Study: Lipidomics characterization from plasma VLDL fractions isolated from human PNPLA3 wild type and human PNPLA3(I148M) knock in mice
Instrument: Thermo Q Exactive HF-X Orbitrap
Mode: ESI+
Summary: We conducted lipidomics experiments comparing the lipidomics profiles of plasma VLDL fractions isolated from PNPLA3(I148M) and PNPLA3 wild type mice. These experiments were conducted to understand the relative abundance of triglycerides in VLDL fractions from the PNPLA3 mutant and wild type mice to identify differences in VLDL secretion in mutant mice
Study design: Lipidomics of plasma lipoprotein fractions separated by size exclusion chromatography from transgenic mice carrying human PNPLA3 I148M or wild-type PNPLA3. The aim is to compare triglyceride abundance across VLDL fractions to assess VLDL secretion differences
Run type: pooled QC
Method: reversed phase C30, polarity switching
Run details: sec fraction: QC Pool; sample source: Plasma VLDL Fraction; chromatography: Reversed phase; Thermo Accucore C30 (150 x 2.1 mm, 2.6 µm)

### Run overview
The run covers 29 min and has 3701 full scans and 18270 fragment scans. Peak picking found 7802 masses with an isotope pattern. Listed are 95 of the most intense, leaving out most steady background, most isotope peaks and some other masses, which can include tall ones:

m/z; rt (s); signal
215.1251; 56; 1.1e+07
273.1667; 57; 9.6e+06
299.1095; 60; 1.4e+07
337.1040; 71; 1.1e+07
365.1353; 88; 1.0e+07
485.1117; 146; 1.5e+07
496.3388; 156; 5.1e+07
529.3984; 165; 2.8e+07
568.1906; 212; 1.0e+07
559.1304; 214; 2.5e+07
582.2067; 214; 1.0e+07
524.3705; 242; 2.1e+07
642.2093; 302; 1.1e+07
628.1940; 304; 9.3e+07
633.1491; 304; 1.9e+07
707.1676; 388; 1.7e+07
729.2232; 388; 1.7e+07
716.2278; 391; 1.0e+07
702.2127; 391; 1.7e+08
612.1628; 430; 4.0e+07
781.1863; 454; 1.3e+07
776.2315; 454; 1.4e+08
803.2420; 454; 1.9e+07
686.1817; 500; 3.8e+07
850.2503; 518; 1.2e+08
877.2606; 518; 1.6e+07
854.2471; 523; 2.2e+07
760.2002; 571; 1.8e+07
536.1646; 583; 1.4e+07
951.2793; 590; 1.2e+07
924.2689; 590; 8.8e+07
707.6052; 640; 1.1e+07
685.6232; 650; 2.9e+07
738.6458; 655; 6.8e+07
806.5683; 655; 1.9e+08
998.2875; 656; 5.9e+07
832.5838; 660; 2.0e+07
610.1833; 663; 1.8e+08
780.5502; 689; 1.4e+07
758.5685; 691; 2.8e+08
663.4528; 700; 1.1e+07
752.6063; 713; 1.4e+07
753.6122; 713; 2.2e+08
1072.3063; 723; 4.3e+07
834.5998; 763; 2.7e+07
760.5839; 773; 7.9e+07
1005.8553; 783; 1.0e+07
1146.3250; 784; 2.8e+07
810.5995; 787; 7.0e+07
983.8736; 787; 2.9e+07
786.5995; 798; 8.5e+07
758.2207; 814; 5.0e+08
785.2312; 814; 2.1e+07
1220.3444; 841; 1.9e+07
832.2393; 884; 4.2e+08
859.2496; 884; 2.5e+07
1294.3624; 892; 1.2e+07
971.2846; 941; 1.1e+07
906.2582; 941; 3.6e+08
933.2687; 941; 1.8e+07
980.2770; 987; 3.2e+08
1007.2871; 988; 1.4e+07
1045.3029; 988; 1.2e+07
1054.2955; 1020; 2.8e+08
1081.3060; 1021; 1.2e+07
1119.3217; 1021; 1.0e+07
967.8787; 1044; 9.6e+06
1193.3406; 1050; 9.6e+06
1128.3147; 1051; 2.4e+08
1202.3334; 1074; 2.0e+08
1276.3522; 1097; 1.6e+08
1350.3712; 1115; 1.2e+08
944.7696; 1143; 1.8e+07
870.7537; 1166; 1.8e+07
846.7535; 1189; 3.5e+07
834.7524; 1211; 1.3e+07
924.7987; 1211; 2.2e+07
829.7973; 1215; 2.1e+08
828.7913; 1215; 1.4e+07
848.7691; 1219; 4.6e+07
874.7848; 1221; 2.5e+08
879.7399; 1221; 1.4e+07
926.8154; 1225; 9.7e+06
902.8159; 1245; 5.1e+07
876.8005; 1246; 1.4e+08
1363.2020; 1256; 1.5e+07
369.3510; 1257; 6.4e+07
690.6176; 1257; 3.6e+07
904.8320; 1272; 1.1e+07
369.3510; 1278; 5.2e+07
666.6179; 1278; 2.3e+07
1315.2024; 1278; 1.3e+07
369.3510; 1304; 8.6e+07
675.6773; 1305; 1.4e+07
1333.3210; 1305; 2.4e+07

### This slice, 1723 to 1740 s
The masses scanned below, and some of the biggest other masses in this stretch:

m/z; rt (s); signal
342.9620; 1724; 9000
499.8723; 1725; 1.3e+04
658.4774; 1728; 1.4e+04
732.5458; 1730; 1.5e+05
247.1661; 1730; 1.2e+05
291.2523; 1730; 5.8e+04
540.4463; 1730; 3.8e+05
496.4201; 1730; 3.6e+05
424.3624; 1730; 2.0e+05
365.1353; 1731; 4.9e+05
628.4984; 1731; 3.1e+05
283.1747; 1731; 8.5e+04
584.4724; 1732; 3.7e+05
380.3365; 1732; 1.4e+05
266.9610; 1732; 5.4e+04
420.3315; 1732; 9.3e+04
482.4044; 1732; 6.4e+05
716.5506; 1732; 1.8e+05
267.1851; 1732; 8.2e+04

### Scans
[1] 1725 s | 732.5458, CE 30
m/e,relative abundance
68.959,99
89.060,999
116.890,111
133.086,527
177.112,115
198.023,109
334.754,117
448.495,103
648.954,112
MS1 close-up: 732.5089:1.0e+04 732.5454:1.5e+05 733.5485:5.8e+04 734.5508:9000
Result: [M+NH4]+ of C36H74O13; a weak lead is CCCCCCCCCCCCOCCOCCOCCOCCOCCOCCOCCOCCOCCOCCOCCOCCO or something close to it. Estimated probability 0.52.
Structure candidates for C36H74O13 [M+NH4]+, most likely first:
- CCCCCCCCCCCCOCCOCCOCCOCCOCCOCCOCCOCCOCCOCCOCCOCCO: 0.34
- CCCCCCCCCCCCC(O)COCCOCCOCCOCCOCCOCCOCCOCCOCCOCCOCCO: 0.03
- something else: 0.63
Peak formulas, by exact mass:
- 89.060 = C4H9O2+
- 133.086 = C6H13O3+
- 177.112 = C8H17O4+

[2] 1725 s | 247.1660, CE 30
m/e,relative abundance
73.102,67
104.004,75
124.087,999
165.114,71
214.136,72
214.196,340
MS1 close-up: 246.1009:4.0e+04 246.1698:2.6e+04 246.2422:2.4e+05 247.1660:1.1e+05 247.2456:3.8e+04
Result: The ion at 124.087 would be the monomer if this is a proton-bound dimer. Low-mass fragments fit 165.114 C8H13N4+, 124.087 C6H10N3+.

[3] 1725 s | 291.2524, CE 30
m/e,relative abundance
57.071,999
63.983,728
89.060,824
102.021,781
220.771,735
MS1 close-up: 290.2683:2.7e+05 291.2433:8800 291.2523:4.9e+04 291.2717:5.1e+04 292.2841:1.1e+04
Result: Ion formula probably C16H35O4+. The spectrum may be mixed.

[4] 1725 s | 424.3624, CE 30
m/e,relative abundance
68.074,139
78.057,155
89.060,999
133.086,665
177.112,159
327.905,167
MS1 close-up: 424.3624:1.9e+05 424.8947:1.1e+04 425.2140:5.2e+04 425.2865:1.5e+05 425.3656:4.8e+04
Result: [M+NH4]+ of C22H46O6; probably Laureth-5, CCCCCCCCCCCCOCCOCCOCCOCCOCCO or a near isomer. Estimated probability 0.85. Class: Organooxygen compounds.
Structure candidates for C22H46O6 [M+NH4]+, most likely first:
- Laureth-5, CCCCCCCCCCCCOCCOCCOCCOCCOCCO: 0.33
- CCCCCCCCCCC(C)OCCOCCOCCOCCOCCO: 0.06
- something else: 0.61

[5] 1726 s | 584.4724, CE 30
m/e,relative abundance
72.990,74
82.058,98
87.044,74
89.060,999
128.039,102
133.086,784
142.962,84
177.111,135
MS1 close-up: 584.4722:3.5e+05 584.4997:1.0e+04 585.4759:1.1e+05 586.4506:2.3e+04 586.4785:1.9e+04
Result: [M+NH4]+ of C30H62O9; a weak lead is CCCCCCCCCCCCCCOCCOCCOCCOCCOCCOCCOCCOCCO or something close to it. Estimated probability 0.52.
Structure candidates for C30H62O9 [M+NH4]+, most likely first:
- CCCCCCCCCCCCCCOCCOCCOCCOCCOCCOCCOCCOCCO: 0.35
- something else: 0.65
Peak formulas, by exact mass:
- 87.044 = C4H7O2+
- 89.060 = C4H9O2+
- 133.086 = C6H13O3+
- 177.111 = C8H17O4+

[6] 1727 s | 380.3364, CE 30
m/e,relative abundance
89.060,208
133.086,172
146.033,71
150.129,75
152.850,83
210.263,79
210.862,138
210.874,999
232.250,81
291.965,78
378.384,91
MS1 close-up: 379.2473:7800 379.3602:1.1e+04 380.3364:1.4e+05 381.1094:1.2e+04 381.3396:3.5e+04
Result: Ion formula probably C20H46NO5+. This scan alone may not settle the call. Some main peaks are unassigned, so the spectrum may be mixed.

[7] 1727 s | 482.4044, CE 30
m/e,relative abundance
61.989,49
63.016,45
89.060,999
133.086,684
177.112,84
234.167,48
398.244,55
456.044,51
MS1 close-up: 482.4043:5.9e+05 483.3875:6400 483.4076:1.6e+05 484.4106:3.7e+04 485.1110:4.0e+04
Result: C25H56NO7+; most likely C25H52O7 as [M+NH4]+. No structure assigned. Estimated probability 0.85. Class: Organooxygen compounds.
Structure candidates for C25H52O7 [M+NH4]+, most likely first:
- CCCCCCCCCCCCCOCCOCCOCCOCCOCCOCCO: 0.27
- CCCCCCCCCCCC(C)OCCOCCOCCOCCOCCOCCO (in silico): 0.08
- something else: 0.65

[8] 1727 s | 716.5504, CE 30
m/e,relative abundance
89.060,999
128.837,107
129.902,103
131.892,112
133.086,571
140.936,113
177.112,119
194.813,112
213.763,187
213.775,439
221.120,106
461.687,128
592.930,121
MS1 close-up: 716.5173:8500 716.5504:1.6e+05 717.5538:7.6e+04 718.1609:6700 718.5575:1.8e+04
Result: C36H78NO12+; most likely C36H74O12 as [M+NH4]+. No structure assigned. This scan alone may not settle the call. Estimated probability 0.71.
Peak formulas, by exact mass:
- 89.060 = C4H9O2+
- 133.086 = C6H13O3+
- 177.112 = C8H17O4+
- 221.120 = C16H15N+•

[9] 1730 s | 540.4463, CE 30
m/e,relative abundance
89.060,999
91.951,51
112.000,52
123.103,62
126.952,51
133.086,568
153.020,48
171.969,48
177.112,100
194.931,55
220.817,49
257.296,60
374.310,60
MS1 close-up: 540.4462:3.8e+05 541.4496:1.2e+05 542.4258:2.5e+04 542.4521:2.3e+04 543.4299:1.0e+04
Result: [M+NH4]+ of C28H58O8; a weak lead is CCCCCCCCCCCCCCOCCOCCOCCOCCOCCOCCOCCO or something close to it. Estimated probability 0.52.
Structure candidates for C28H58O8 [M+NH4]+, most likely first:
- CCCCCCCCCCCCCCOCCOCCOCCOCCOCCOCCOCCO: 0.34
- something else: 0.66

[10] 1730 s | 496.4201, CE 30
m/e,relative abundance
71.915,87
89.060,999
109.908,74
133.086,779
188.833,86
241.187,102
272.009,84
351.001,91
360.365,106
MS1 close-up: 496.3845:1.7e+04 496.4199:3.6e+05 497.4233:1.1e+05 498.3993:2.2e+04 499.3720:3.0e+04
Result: Ion formula probably C26H58NO7+. Estimated probability 0.57.
Structure candidates for C26H54O7 [M+NH4]+, most likely first:
- 3,6,9,12,15,18-Hexaoxadotriacontan-1-ol, CCCCCCCCCCCCCCOCCOCCOCCOCCOCCOCCO: 0.16
- something else: 0.84

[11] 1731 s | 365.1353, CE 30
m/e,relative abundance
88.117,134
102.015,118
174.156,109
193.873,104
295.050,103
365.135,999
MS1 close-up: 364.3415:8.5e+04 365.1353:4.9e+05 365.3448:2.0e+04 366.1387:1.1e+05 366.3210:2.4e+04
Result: The ion is C20H22NaO5+. This ion alone may not settle the call.

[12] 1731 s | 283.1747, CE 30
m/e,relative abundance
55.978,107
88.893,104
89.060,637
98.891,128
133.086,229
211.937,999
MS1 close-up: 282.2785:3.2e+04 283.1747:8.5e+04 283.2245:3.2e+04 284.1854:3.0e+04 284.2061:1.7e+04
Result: The ion is C12H27O7+. May be an in-source fragment. Some main peaks are unassigned, so the spectrum may be mixed.

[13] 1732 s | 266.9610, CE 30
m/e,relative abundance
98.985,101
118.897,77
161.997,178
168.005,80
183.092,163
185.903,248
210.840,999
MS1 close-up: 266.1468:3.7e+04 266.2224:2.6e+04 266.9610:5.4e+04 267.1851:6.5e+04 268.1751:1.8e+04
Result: Reads as inorganic or metal-containing ion. Estimated probability 0.65. The spectrum may be mixed.

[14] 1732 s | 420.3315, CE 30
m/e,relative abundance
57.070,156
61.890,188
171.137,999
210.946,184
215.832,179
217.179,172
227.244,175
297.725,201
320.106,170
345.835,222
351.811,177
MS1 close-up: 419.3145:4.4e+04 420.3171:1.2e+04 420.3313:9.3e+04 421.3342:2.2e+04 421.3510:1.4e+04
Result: [M+NH4]+ of C22H42O6; a weak lead is Triethylene glycol bis(2-ethylhexanoate), CCCCC(CC)C(=O)OCCOCCOCCOC(=O)C(CC)CCCC or something close to it. Some main peaks are unassigned, so the spectrum may be mixed.

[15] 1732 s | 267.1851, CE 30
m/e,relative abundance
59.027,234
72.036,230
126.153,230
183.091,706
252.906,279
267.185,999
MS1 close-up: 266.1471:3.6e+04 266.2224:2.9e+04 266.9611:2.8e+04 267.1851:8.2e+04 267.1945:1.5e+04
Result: Ion formula probably C18H23N2+. The spectrum may be mixed.

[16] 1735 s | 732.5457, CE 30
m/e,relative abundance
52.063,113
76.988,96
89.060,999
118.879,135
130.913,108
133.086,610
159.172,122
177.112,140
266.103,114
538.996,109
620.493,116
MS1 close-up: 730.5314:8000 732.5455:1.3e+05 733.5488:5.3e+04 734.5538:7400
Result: C36H78NO13+; most likely C36H74O13 as [M+NH4]+. No structure assigned. Estimated probability 0.82. Class: Organooxygen compounds.
Structure candidates for C36H74O13 [M+NH4]+, most likely first:
- CCCCCCCCCCCCOCCOCCOCCOCCOCCOCCOCCOCCOCCOCCOCCOCCO: 0.46
- something else: 0.54
Peak formulas, by exact mass:
- 89.060 = C4H9O2+
- 133.086 = C6H13O3+
- 177.112 = C8H17O4+
- 266.103 = C13H16NO5+

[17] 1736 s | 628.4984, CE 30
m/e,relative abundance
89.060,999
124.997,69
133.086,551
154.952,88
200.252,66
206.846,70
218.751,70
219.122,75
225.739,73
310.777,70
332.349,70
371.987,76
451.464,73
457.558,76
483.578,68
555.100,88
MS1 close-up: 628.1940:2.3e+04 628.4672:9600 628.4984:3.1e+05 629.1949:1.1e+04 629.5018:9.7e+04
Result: [M+NH4]+ of C32H66O10; a weak lead is CCCCCCCCCCCCCCOCCOCCOCCOCCOCCOCCOCCOCCOCCO or something close to it. Estimated probability 0.50.
Structure candidates for C32H66O10 [M+NH4]+, most likely first:
- CCCCCCCCCCCCCCOCCOCCOCCOCCOCCOCCOCCOCCOCCO: 0.38
- CCCCCCCCOCCOCCOCCOCCOCCOCCOCCOCCOCCOCCCCCC: 0.05
- CCCCCCCOCCOCCOCCOCCOCCOCCOCCOCCOCCOCCCCCCC: 0.05
- something else: 0.52
Peak formulas, by exact mass:
- 89.060 = C4H9O2+
- 133.086 = C6H13O3+

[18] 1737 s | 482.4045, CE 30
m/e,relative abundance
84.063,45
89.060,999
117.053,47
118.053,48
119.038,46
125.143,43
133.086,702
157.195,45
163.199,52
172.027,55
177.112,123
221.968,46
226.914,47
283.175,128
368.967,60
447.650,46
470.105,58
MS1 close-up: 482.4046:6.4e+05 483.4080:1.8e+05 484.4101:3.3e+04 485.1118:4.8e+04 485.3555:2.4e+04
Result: C25H56NO7+; most likely C25H52O7 as [M+NH4]+. No structure assigned. Estimated probability 0.90.
Structure candidates for C25H52O7 [M+NH4]+, most likely first:
- CCCCCCCCCCCCCOCCOCCOCCOCCOCCOCCO: 0.28
- CCCCCCCCCCCC(C)OCCOCCOCCOCCOCCOCCO (in silico): 0.06
- something else: 0.66
Peak formulas, by exact mass:
- 157.195 = C11H25+
- 283.175 = C12H27O7+

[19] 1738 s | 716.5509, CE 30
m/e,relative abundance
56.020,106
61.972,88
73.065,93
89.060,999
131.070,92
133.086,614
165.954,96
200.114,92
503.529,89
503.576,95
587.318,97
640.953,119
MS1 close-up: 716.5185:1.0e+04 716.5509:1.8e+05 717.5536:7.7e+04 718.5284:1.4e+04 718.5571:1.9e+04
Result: [M+NH4]+ of C36H74O12; a weak lead is CCCCCCCCCCCCCCOCCOCCOCCOCCOCCOCCOCCOCCOCCOCCOCCO or something close to it. Estimated probability 0.50.
Structure candidates for C36H74O12 [M+NH4]+, most likely first:
- CCCCCCCCCCCCCCOCCOCCOCCOCCOCCOCCOCCOCCOCCOCCOCCO: 0.11
- something else: 0.89
Peak formulas, by exact mass:
- 73.065 = C4H9O+
- 89.060 = C4H9O2+
- 131.070 = C6H11O3+
- 133.086 = C6H13O3+

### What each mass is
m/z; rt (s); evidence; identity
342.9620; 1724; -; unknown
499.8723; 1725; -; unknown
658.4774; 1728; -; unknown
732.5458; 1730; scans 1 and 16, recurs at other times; tentatively CCCCCCCCCCCCOCCOCCOCCOCCOCCOCCOCCOCCOCCOCCOCCOCCO or an isomer, C36H74O13 [M+NH4]+, usually a lab contaminant (perhaps background, or a peak's tail)
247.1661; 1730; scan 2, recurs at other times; unknown (perhaps background, or a peak's tail)
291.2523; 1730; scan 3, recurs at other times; tentatively C16H35O4+ (the spectrum may be mixed) (perhaps background, or a peak's tail)
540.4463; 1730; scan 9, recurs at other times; tentatively CCCCCCCCCCCCCCOCCOCCOCCOCCOCCOCCOCCO or an isomer, C28H58O8 [M+NH4]+, usually a lab contaminant (perhaps background, or a peak's tail)
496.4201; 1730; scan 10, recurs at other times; tentatively C26H58NO7+ (perhaps background, or a peak's tail)
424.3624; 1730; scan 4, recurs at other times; likely Laureth-5 or an isomer, C22H46O6 [M+NH4]+, usually a lab contaminant (perhaps background, or a peak's tail)
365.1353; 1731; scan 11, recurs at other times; probably C20H22NaO5+ (perhaps background, or a peak's tail)
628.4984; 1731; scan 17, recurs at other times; tentatively CCCCCCCCCCCCCCOCCOCCOCCOCCOCCOCCOCCOCCOCCO or an isomer, C32H66O10 [M+NH4]+, usually a lab contaminant (perhaps background, or a peak's tail)
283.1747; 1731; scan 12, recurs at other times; probably C12H27O7+ (the spectrum may be mixed) (perhaps background, or a peak's tail)
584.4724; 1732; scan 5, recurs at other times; tentatively CCCCCCCCCCCCCCOCCOCCOCCOCCOCCOCCOCCOCCO or an isomer, C30H62O9 [M+NH4]+, usually a lab contaminant (perhaps background, or a peak's tail)
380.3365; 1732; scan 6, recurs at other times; tentatively C20H46NO5+ (the spectrum may be mixed) (perhaps background, or a peak's tail)
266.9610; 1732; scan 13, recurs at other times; probably an inorganic or metal-containing ion (perhaps background, or a peak's tail)
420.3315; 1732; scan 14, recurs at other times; tentatively Triethylene glycol bis(2-ethylhexanoate) or an isomer, C22H42O6 [M+NH4]+ (the spectrum may be mixed), usually a lab contaminant (perhaps background, or a peak's tail)
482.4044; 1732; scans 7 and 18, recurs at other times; probably C25H52O7 [M+NH4]+ (perhaps background, or a peak's tail)
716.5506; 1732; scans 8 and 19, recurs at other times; tentatively CCCCCCCCCCCCCCOCCOCCOCCOCCOCCOCCOCCOCCOCCOCCOCCO or an isomer, C36H74O12 [M+NH4]+, usually a lab contaminant (perhaps background, or a peak's tail)
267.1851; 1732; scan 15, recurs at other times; tentatively C18H23N2+ (the spectrum may be mixed) (perhaps background, or a peak's tail)